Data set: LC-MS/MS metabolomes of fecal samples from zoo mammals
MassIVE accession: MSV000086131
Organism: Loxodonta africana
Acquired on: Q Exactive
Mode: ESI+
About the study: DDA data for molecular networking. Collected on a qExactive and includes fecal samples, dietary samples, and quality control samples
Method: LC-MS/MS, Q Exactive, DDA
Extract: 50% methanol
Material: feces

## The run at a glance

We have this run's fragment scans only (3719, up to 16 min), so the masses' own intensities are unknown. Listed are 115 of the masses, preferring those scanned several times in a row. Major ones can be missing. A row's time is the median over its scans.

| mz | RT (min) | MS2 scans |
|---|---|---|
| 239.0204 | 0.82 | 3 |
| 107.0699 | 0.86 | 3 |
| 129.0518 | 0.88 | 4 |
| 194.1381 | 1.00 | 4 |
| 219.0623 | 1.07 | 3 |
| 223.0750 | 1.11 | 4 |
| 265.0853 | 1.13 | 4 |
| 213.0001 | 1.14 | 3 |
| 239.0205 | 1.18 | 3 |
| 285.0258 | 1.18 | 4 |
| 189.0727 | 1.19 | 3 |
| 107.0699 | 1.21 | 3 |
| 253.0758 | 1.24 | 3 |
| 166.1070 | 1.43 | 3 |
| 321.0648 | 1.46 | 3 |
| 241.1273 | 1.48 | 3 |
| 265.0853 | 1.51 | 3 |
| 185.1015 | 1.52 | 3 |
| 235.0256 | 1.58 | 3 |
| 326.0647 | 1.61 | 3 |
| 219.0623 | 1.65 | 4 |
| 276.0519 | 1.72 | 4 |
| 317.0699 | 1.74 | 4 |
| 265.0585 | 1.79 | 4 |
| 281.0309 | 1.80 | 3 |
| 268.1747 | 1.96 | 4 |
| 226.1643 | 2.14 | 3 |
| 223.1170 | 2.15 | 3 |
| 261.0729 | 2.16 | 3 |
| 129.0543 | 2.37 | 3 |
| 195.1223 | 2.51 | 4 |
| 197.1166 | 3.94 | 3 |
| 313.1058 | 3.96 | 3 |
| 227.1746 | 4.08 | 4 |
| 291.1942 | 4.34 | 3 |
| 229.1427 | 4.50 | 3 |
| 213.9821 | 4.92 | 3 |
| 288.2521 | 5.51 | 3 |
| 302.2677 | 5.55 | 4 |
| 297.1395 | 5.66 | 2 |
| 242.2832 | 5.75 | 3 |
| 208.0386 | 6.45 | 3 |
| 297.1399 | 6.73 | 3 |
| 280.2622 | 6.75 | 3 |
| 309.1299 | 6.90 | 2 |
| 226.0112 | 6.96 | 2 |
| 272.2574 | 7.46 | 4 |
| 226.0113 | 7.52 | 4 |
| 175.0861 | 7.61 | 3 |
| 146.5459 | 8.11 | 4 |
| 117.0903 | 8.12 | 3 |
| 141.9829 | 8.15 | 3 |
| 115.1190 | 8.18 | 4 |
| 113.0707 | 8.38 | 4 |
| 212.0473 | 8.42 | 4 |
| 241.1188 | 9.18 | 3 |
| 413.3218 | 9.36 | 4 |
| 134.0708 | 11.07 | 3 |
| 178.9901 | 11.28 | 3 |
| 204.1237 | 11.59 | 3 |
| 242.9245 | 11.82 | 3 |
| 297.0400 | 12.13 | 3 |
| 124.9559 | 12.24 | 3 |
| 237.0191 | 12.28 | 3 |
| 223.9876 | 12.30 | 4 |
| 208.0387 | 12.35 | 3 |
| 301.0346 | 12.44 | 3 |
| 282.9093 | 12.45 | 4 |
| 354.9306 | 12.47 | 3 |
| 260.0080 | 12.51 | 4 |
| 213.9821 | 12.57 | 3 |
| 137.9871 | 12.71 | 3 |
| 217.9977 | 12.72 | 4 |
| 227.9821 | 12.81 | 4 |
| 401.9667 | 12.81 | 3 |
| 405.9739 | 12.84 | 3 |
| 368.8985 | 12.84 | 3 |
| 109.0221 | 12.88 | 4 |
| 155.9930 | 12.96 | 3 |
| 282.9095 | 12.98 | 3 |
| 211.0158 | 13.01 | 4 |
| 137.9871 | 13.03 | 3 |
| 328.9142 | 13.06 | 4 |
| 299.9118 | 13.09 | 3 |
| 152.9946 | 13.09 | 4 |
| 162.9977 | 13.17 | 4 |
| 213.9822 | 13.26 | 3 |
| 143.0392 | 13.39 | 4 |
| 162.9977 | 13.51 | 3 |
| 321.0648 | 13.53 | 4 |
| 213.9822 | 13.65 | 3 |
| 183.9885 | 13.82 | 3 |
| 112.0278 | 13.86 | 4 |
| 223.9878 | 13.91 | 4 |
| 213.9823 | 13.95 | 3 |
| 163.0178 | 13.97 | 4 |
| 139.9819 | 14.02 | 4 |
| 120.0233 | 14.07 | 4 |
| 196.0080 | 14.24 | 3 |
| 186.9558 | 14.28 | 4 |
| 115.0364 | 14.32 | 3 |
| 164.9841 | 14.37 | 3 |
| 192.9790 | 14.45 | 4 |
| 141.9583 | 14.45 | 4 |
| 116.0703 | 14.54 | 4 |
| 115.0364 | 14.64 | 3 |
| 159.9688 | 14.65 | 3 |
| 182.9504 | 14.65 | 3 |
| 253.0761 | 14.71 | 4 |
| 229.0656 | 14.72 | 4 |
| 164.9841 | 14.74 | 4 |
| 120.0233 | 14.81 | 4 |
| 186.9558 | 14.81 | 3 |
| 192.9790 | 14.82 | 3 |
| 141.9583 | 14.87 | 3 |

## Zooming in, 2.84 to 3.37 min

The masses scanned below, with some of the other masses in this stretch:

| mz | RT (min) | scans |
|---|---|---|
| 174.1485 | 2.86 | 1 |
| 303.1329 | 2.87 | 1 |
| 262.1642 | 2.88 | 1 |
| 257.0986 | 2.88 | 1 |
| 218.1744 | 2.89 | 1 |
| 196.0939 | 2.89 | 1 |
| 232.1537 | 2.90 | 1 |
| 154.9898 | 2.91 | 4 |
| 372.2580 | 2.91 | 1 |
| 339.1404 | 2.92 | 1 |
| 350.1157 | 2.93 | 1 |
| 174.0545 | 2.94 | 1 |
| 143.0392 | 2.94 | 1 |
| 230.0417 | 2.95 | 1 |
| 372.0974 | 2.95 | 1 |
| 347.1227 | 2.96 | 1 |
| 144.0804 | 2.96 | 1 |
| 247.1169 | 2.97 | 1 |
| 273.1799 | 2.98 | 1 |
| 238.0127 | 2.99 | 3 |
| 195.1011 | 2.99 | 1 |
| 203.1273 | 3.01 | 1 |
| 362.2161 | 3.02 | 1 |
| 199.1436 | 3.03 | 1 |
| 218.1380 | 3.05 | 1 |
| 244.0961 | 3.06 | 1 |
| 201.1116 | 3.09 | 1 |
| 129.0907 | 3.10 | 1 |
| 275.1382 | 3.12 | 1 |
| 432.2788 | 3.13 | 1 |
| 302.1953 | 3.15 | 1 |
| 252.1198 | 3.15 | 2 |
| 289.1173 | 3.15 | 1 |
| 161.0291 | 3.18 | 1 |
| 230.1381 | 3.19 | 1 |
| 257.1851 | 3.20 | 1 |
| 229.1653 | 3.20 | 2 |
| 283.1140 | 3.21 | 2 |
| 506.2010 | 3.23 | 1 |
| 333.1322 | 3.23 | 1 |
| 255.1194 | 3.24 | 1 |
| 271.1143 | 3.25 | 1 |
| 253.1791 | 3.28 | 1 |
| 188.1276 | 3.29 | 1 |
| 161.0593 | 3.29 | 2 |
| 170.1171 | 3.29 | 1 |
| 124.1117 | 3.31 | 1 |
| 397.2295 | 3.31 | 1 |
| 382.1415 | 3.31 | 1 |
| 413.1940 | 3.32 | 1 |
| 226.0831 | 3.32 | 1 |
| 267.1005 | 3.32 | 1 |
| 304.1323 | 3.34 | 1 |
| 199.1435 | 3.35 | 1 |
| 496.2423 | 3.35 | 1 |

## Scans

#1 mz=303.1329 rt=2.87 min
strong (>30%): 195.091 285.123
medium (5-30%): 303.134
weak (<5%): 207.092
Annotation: The ion is C16H19N2O4+.
Assigned peaks:
  195.091 C13H11N2+ (C3H8O4 lost)
  207.092 C14H11N2+
  285.123 C16H17N2O3+ (H2O lost)
  303.134 C16H19N2O4+ (precursor)
Candidates for C16H18N2O4 [M+H]+, with the chance of each:
  Aspergillspin B, OCC(O)C(O)CC(O)c1nccc2c1[nH]c1ccccc12 0.39
  not listed 0.61

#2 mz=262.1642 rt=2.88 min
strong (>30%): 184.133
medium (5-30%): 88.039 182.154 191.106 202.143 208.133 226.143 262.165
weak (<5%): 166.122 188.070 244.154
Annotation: The ion is C12H24NO5+.
Assigned peaks:
  88.039 C3H6NO2+ (C9H18O3 lost)
  166.122 C10H16NO+
  182.154 C11H20NO+ (CH4O4 lost)
  184.133 C10H18NO2+ (C2H6O3 lost)
  191.106 C12H15O2+
  202.143 C10H20NO3+ (C2H4O2 lost)
  208.133 C12H18NO2+ (3 H2O lost)
  226.143 C12H20NO3+ (2 H2O lost)
  244.154 C12H22NO4+ (H2O lost)
  262.165 C12H24NO5+ (precursor)

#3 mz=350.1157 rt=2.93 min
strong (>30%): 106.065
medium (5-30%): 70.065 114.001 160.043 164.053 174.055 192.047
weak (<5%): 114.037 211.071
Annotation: C16H19N3O4S, seen as [M+H]+. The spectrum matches Ampicillin, CC1(C)SC2C(NC(=O)C(N)c3ccccc3)C(=O)N2C1C(=O)O (MSI level 2). Regioisomers cannot be ruled out by MS2.
Assigned peaks:
  70.065 C4H8N+
  106.065 C7H8N+ from *C(N)c1ccccc1
  114.001 C4H4NOS+
  114.037 C5H8NS+
  160.043 C6H10NO2S+ (C10H10N2O2 lost)
  164.053 C9H10NS+ (C7H10N2O4 lost)
  174.055 C10H8NO2+ (C6H12N2O2S lost)
  192.047 C10H10NOS+ (C6H10N2O3 lost)
  211.071 C9H11N2O4+ (C7H9NS lost)

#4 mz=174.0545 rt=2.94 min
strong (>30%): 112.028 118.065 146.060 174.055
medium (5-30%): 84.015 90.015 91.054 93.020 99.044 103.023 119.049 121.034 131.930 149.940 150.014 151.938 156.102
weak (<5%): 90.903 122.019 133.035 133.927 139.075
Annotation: Tentative composition C10H8NO2+.
Assigned peaks:
  91.054 C7H7+ (C3HNO2 lost)
  118.065 C8H8N+ (C2O2 lost)
  119.049 C8H7O+ (C2HNO lost)
  146.060 C9H8NO+ (CO lost)
  174.055 C10H8NO2+ (precursor)

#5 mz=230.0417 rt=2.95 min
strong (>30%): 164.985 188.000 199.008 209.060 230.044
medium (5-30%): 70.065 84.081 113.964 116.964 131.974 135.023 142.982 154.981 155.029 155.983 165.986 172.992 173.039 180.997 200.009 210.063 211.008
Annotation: Low-mass fragments fit 70.065 C4H8N+. Formula: undetermined. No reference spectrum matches.

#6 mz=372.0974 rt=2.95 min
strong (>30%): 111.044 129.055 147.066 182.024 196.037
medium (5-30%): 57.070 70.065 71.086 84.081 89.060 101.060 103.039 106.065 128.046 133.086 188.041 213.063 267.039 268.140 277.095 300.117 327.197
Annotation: Elutes with scan 3, and together they fit one molecule, C16H19N3O4S, as [M+H]+ there and [M+Na]+ here. Likely Ampicillin, CC1(C)SC2C(NC(=O)C(N)c3ccccc3)C(=O)N2C1C(=O)O or a close isomer (C16H19N3O4S, [M+Na]+).
Assigned peaks:
  57.070 C4H9+
  70.065 C4H8N+
  71.086 C5H11+
  84.081 C5H10N+
  101.060 C5H9O2+
  103.039 C4H7O3+
  106.065 C7H8N+
  111.044 C6H7O2+
  128.046 C7H7NNa+
  129.055 C6H9O3+
  147.066 C6H11O4+
  196.037 C10H7NNaO2+ (C6H12N2O2S lost)
  213.063 C10H10N2NaO2+ (C6H9NO2S lost)
  277.095 C15H14N2NaO2+ (CH5NO2S lost)

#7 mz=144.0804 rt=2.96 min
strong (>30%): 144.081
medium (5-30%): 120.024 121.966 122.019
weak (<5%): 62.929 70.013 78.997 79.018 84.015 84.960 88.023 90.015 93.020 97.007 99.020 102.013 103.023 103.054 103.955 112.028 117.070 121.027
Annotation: Tentative composition C10H10N+. This ion alone may not settle the call.

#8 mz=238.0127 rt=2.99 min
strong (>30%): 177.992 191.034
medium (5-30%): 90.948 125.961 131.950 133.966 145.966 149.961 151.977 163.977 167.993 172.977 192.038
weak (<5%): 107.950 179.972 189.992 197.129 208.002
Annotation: Likely inorganic or metal-containing ion.

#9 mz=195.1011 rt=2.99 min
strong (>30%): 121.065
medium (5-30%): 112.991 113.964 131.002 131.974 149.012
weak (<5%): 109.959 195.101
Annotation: Tentative composition C11H15O3+. This ion alone may not settle the call.
Assigned peaks:
  121.065 C8H9O+ (C3H6O2 lost)
  195.101 C11H15O3+ (precursor)

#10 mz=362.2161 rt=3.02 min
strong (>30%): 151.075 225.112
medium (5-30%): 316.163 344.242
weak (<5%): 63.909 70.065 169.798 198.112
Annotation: The ion is C17H32NO7+. This scan alone may not settle the call.
Assigned peaks:
  70.065 C4H8N+
  151.075 C9H11O2+
  198.112 C10H16NO3+ (C7H16O4 lost)

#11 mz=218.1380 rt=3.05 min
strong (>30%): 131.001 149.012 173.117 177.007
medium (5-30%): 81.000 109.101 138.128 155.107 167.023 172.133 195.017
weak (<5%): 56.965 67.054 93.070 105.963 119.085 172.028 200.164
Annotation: Tentative composition C10H20NO4+. Much of the strong signal is not assigned to this ion.

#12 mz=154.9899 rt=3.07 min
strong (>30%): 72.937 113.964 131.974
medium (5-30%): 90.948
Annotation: Likely inorganic or metal-containing ion.

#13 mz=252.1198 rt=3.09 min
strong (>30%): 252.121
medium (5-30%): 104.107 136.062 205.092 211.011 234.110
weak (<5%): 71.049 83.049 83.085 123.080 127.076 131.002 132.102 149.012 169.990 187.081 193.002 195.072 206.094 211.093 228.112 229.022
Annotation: Tentative composition C11H19NNaO4+. This scan alone may not settle the call.
Assigned peaks:
  71.049 C4H7O+ (C7H12NNaO3 lost)
  83.049 C5H7O+ (C6H12NNaO3 lost)
  83.085 C6H11+ (C5H8NNaO4 lost)
  104.107 C5H14NO+ (C6H5NaO3 lost)
  123.080 C8H11O+ (C3H8NNaO3 lost)
  127.076 C7H11O2+ (C4H8NNaO2 lost)
  132.102 C6H14NO2+ (C5H5NaO2 lost)
  211.093 C9H16NaO4+ (C2H3N lost)
  234.110 C11H17NNaO3+ (H2O lost)
  252.121 C11H19NNaO4+ (precursor)

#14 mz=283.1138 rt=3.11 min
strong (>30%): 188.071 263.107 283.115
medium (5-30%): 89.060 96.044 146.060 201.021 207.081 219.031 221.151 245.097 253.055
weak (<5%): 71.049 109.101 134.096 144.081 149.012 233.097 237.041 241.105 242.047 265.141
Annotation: Tentative composition C12H20NaO6+. This scan alone may not settle the call. Much of the strong signal is not assigned to this ion.

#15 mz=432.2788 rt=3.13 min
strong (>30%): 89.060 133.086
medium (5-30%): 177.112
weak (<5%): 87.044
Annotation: Likely Nonaethylene glycol, OCCOCCOCCOCCOCCOCCOCCOCCOCCO (C18H38O10, [M+NH4]+).
Assigned peaks:
  87.044 C4H7O2+
  89.060 C4H9O2+ from *CCOCCO
  133.086 C6H13O3+ from *CCOCCOCCO
  177.112 C8H17O4+ from *CCOCCOCCOCCO
Candidates for C18H38O10 [M+NH4]+, with the chance of each:
  Nonaethylene glycol, OCCOCCOCCOCCOCCOCCOCCOCCOCCO 0.87
  not listed 0.13

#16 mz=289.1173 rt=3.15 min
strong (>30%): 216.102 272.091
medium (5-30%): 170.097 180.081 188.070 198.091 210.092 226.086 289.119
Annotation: Tentatively O=C(O)CCC1NC(C(=O)O)Cc2c1[nH]c1ccccc21 (C15H16N2O4, [M+H]+).
Assigned peaks:
  170.097 C12H12N+ (C3H5NO4 lost)
  180.081 C13H10N+ (C2H7NO4 lost)
  188.070 C11H10NO2+ (C4H7NO2 lost)
  198.091 C13H12NO+ (C2H5NO3 lost)
  210.092 C14H12NO+ (CH5NO3 lost)
  216.102 C13H14NO2+ (C2H3NO2 lost)
  226.086 C14H12NO2+ (CH5NO2 lost)
  272.091 C15H14NO4+ (NH3 lost)
  289.119 C15H17N2O4+ (precursor)
Candidates for C15H16N2O4 [M+H]+, with the chance of each:
  O=C(O)CCC1NC(C(=O)O)Cc2c1[nH]c1ccccc21 0.59
  O=C(O)CCC1(C(=O)O)NCCc2c1[nH]c1ccccc21 0.04
  not listed 0.37

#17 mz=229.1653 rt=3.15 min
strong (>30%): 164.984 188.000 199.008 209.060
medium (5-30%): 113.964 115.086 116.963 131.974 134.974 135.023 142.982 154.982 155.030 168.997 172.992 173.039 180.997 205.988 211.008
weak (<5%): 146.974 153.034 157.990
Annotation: Tentative composition C10H21N4O2+. The call may need more than this one scan. Much of the strong signal is not assigned to this ion.

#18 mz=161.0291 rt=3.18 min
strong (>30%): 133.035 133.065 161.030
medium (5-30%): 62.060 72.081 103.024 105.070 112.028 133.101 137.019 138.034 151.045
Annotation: Likely magnesium adduct ion: MgC4H9O5+.

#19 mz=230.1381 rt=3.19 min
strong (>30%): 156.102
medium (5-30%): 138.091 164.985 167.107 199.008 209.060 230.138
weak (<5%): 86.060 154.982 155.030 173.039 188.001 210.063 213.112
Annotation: C11H20NO4+; most likely C11H19NO4 as [M+H]+. No structure assigned. This scan alone may not settle the call.
Assigned peaks:
  138.091 C8H12NO+ (C3H8O3 lost)
  156.102 C8H14NO2+ (C3H6O2 lost)
  167.107 C10H15O2+ (CH5NO2 lost)
  213.112 C11H17O4+ (NH3 lost)
  230.138 C11H20NO4+ (precursor)

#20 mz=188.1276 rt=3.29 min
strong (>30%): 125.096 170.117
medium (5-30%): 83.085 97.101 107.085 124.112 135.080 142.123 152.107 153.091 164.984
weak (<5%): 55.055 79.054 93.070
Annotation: Tentatively 9-amino-9-oxononanoic acid, NC(=O)CCCCCCCC(=O)O (C9H17NO3, [M+H]+). Class: Fatty Acyls.
Assigned peaks:
  83.085 C6H11+ (C3H7NO3 lost)
  97.101 C7H13+ (C2H5NO3 lost)
  107.085 C8H11+
  124.112 C8H14N+ (CH2O2 + H2O lost)
  125.096 C8H13O+ (CH5NO2 lost)
  135.080 C9H11O+ (2 H2O + NH3 lost)
  142.123 C8H16NO+ (CH2O2 lost)
  152.107 C9H14NO+ (2 H2O lost)
  153.091 C9H13O2+ (H2O + NH3 lost)
  170.117 C9H16NO2+ (H2O lost)
Candidates for C9H17NO3 [M+H]+, with the chance of each:
  9-amino-9-oxononanoic acid, NC(=O)CCCCCCCC(=O)O 0.53
  8-amino-7-oxononanoic acid, CC(N)C(=O)CCCCCC(=O)O 0.07
  8-amino-2-methyl-8-oxooctanoic acid, CC(CCCCCC(N)=O)C(=O)O 0.05
  not listed 0.35

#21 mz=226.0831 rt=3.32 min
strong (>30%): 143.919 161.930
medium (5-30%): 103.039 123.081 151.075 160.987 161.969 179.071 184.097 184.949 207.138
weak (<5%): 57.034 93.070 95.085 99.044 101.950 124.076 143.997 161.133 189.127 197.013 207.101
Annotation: Comes out with scan 20, and the two masses fit one molecule, C9H17NO3, as [M+H]+ there and [M+K]+ here. So this ion is probably C9H17KNO3+.

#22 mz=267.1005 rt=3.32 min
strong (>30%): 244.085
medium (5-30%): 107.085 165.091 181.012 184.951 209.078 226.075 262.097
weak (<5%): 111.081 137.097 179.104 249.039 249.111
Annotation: Tentative composition C17H15O3+. The call may need more than this one scan.

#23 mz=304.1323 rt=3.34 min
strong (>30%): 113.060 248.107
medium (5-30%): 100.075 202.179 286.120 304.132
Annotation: Tentative composition C20H18NO2+.
Assigned peaks:
  100.075 C5H10NO+
  113.060 C6H9O2+ (C14H9N lost)
  248.107 C17H14NO+ (C3H4O lost)
  304.132 C20H18NO2+ (precursor)

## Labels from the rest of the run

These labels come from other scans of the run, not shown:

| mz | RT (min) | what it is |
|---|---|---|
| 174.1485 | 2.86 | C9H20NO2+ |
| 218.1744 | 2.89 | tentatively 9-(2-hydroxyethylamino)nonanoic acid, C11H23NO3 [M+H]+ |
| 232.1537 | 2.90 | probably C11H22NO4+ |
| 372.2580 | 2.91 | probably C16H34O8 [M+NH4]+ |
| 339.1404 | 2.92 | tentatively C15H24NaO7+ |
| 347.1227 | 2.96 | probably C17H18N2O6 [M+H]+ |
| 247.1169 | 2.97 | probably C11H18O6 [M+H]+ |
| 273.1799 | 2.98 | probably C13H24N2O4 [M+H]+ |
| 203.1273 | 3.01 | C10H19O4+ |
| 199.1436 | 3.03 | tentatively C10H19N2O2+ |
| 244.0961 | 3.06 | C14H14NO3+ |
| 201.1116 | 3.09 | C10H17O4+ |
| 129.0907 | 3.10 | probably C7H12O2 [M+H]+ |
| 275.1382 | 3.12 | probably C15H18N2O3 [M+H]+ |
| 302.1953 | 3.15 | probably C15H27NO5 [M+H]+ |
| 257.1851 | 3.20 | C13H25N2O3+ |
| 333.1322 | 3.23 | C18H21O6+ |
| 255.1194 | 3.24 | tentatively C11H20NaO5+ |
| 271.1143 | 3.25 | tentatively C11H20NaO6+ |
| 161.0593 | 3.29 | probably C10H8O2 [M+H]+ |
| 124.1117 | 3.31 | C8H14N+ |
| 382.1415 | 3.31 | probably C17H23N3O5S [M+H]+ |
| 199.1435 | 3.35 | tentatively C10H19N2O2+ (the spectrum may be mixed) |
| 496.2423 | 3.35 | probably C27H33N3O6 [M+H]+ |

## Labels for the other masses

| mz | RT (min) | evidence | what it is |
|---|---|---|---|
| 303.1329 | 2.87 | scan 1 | C16H19N2O4+ |
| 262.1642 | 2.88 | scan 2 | C12H24NO5+ |
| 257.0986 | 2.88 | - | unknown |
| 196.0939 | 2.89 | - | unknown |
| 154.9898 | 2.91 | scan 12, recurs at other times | probably an inorganic or metal-containing ion (perhaps background, or a peak's tail) |
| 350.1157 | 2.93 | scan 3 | putatively Ampicillin, C16H19N3O4S [M+H]+ |
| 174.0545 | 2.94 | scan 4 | tentatively C10H8NO2+ |
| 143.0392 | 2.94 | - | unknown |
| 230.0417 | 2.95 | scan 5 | unknown |
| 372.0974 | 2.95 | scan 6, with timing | probably [M+Na]+ of the molecule that gives 350.1157 (putatively Ampicillin) |
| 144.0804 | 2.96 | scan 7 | tentatively C10H10N+ |
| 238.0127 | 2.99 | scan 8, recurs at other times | probably an inorganic or metal-containing ion (perhaps background, or a peak's tail) |
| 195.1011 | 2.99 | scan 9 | tentatively C11H15O3+ |
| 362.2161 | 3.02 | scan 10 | probably C17H32NO7+ |
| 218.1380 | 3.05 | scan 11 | tentatively C10H20NO4+ (the spectrum may be mixed) |
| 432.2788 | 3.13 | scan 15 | likely Nonaethylene glycol, C18H38O10 [M+NH4]+, usually a lab contaminant |
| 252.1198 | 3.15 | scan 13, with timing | probably [M+Na]+ of the molecule that gives 230.1381 (C11H19NO4) |
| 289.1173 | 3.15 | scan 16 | tentatively O=C(O)CCC1NC(C(=O)O)Cc2c1[nH]c1ccccc21, C15H16N2O4 [M+H]+ |
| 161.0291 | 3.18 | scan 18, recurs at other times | probably a magnesium adduct ion (perhaps background, or a peak's tail) |
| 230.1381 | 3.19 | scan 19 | probably C11H19NO4 [M+H]+ |
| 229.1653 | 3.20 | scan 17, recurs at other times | tentatively C10H21N4O2+ (the spectrum may be mixed) (perhaps background, or a peak's tail) |
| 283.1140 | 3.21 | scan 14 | tentatively C12H20NaO6+ (the spectrum may be mixed) |
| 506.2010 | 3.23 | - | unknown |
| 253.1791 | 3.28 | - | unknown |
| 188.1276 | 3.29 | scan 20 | tentatively 9-amino-9-oxononanoic acid, C9H17NO3 [M+H]+ |
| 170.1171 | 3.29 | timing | probably [M+H-H2O]+ of the molecule that gives 188.1276 (tentatively 9-amino-9-oxononanoic acid) |
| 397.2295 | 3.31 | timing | probably [2M+Na]+ of the molecule that gives 188.1276 (tentatively 9-amino-9-oxononanoic acid) |
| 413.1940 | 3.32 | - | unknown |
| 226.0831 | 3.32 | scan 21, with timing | probably [M+K]+ of the molecule that gives 188.1276 (tentatively 9-amino-9-oxononanoic acid) |
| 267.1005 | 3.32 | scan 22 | tentatively C17H15O3+ |
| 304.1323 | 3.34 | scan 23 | tentatively C20H18NO2+ |

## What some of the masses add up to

- At 2.93 min, 2 masses probably come from one molecule, putatively Ampicillin (C16H19N3O4S): 350.1157 [M+H]+ and 372.0974 [M+Na]+.
- At 3.19 min, 2 masses probably come from one molecule, C11H19NO4: 230.1381 [M+H]+ and 252.1198 [M+Na]+.
- At 3.29 min, 4 masses probably come from one molecule, tentatively 9-amino-9-oxononanoic acid (C9H17NO3): 188.1276 [M+H]+, 226.0831 [M+K]+, 170.1171 [M+H-H2O]+ and 397.2295 [2M+Na]+.